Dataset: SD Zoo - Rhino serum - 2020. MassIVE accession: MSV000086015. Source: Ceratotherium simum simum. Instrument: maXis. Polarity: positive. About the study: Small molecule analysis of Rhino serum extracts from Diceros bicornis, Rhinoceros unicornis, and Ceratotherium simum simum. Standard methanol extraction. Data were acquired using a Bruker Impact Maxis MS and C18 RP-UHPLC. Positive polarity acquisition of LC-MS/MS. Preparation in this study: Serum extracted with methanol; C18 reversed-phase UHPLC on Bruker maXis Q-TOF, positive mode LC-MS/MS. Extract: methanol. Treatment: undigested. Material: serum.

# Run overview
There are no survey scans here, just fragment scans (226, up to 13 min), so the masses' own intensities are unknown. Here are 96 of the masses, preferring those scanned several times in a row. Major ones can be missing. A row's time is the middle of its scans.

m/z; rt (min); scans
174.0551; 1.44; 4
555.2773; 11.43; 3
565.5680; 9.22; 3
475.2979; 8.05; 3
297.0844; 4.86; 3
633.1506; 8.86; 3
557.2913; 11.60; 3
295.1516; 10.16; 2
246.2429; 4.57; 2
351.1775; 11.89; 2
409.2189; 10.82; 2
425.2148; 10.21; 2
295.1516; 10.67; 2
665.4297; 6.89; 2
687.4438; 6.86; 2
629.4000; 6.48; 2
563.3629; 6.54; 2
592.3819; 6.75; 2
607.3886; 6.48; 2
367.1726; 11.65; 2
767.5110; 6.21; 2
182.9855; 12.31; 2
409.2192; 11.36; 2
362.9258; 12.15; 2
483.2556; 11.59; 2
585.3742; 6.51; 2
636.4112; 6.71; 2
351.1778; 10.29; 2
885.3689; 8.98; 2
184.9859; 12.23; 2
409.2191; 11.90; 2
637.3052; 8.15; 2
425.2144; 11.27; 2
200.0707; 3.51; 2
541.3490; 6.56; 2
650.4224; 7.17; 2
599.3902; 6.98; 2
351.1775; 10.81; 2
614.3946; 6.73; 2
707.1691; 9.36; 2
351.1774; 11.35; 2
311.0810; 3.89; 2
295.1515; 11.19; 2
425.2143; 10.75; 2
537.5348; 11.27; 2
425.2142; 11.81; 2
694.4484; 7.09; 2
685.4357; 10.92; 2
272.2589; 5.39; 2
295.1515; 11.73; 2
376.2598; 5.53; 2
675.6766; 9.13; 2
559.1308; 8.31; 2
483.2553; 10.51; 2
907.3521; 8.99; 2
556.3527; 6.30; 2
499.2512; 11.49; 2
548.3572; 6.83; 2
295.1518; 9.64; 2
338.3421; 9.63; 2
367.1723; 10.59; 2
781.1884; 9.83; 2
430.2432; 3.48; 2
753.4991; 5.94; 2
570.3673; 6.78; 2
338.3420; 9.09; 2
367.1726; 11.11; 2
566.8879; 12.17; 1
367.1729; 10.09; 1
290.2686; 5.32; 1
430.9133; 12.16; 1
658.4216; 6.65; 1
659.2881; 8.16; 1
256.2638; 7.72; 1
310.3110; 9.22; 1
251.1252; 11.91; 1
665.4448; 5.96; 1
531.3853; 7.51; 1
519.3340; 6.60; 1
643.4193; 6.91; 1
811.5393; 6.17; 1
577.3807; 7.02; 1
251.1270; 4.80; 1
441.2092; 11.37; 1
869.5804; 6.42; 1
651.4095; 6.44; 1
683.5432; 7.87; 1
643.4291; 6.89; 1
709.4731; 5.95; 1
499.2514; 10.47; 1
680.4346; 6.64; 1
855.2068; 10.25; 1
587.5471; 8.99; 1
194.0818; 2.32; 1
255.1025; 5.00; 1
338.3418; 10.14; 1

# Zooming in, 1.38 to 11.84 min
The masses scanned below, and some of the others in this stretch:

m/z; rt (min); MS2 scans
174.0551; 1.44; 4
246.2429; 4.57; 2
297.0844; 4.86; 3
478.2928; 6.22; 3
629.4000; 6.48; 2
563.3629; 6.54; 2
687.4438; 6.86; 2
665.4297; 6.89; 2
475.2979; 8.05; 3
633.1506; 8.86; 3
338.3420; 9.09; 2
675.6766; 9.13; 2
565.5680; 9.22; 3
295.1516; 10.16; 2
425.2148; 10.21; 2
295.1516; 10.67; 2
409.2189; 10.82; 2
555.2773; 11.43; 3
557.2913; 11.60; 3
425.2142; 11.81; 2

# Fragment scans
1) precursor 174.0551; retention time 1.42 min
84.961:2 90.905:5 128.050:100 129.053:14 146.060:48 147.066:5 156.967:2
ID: Composition C10H8NO2+; not identified further. Likely class: Indoles and derivatives.
Peak formulas, by exact mass: 146.060 = C9H8NO+; 128.050 = C9H6N+

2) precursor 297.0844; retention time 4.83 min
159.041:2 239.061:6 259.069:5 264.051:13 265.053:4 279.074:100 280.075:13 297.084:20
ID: C14H11F3N2O2, seen as [M+H]+; assigned to Flunixin, Cc1c(Nc2ncccc2C(=O)O)cccc1C(F)(F)F. Likely class: Benzene and substituted derivatives.
Candidates for C14H11F3N2O2 [M+H]+, with the chance of each: 1.00 Flunixin, Cc1c(Nc2ncccc2C(=O)O)cccc1C(F)(F)F; 0.00 something else
Peak formulas, by exact mass: 297.084 = C14H12F3N2O2+ (precursor); 279.074 = C14H10F3N2O+; 264.051 = C13H7F3N2O+•

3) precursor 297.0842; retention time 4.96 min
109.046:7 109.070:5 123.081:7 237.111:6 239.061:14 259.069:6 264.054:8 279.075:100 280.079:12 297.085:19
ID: C14H11F3N2O2, seen as [M+H]+; assigned to Flunixin, Cc1c(Nc2ncccc2C(=O)O)cccc1C(F)(F)F.
Candidates for C14H11F3N2O2 [M+H]+, with the chance of each: 0.97 Flunixin, Cc1c(Nc2ncccc2C(=O)O)cccc1C(F)(F)F; 0.03 something else
Peak formulas, by exact mass: 297.085 = C14H12F3N2O2+ (precursor); 279.075 = C14H10F3N2O+

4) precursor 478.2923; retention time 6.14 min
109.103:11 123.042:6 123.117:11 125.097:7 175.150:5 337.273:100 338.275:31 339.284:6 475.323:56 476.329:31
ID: LPE 18:2, C23H44NO7P, [M+H]+; lysophosphatidylethanolamine by its class-specific fragments. Double-bond position and branching are not determined.
Peak formulas, by exact mass: 125.097 = C8H13O+; 123.117 = C9H15+

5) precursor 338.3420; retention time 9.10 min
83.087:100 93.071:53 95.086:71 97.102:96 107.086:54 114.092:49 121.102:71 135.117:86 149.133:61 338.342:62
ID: Composition C22H44NO+; not identified further. Likely class: Fatty Acyls.
Peak formulas, by exact mass: 338.342 = C22H44NO+ (precursor); 149.133 = C11H17+; 135.117 = C10H15+; 121.102 = C9H13+; 114.092 = C6H12NO+; 107.086 = C8H11+; 97.102 = C7H13+; 95.086 = C7H11+; 93.071 = C7H9+; 83.087 = C6H11+

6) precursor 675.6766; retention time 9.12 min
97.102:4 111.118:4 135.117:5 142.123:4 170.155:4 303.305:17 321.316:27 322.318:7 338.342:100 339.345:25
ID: Composition C44H87N2O2+; not identified further. Likely class: Fatty Acyls.
Peak formulas, by exact mass: 338.342 = C22H44NO+; 321.316 = C22H41O+; 303.305 = C22H39+; 170.155 = C10H20NO+; 142.123 = C8H16NO+; 135.117 = C10H15+; 111.118 = C8H15+; 97.102 = C7H13+

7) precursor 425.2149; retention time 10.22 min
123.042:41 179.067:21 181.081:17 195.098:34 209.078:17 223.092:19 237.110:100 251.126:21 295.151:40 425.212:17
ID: Ion C20H34NaO8+, likely [M+Na]+ of C20H34O8; structure open.
Peak formulas, by exact mass: 295.151 = C14H24NaO5+; 251.126 = C12H20NaO4+; 237.110 = C11H18NaO4+

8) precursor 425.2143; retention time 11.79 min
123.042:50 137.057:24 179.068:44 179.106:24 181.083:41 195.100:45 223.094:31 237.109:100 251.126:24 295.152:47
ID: Ion C20H34NaO8+, likely [M+Na]+ of C20H34O8; structure open.
Peak formulas, by exact mass: 295.152 = C14H24NaO5+; 251.126 = C12H20NaO4+; 237.109 = C11H18NaO4+; 223.094 = C10H16NaO4+; 195.100 = C9H16NaO3+; 179.106 = C11H15O2+; 179.068 = C8H12NaO3+; 137.057 = C6H10NaO2+

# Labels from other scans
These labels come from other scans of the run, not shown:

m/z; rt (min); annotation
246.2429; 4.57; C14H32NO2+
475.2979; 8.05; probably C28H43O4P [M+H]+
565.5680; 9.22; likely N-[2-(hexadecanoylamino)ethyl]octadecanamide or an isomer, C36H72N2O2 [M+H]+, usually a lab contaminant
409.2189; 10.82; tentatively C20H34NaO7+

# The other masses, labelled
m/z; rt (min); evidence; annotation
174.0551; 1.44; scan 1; C10H8NO2+
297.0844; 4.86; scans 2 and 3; Flunixin, C14H11F3N2O2 [M+H]+
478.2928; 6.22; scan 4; LPE 18:2, C23H44NO7P [M+H]+
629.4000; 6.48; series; probably a PEG-type polymer or detergent, in a series 44.026 Da apart in neutral mass
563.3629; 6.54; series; probably a PEG-type polymer or detergent, in a series 44.026 Da apart in neutral mass
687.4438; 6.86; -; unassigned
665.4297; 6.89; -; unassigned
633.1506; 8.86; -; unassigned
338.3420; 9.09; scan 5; C22H44NO+
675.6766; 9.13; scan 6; C44H87N2O2+
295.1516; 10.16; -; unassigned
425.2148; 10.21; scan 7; probably C20H34O8 [M+Na]+
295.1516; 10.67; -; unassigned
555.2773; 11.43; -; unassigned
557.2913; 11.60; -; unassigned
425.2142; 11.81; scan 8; probably C20H34O8 [M+Na]+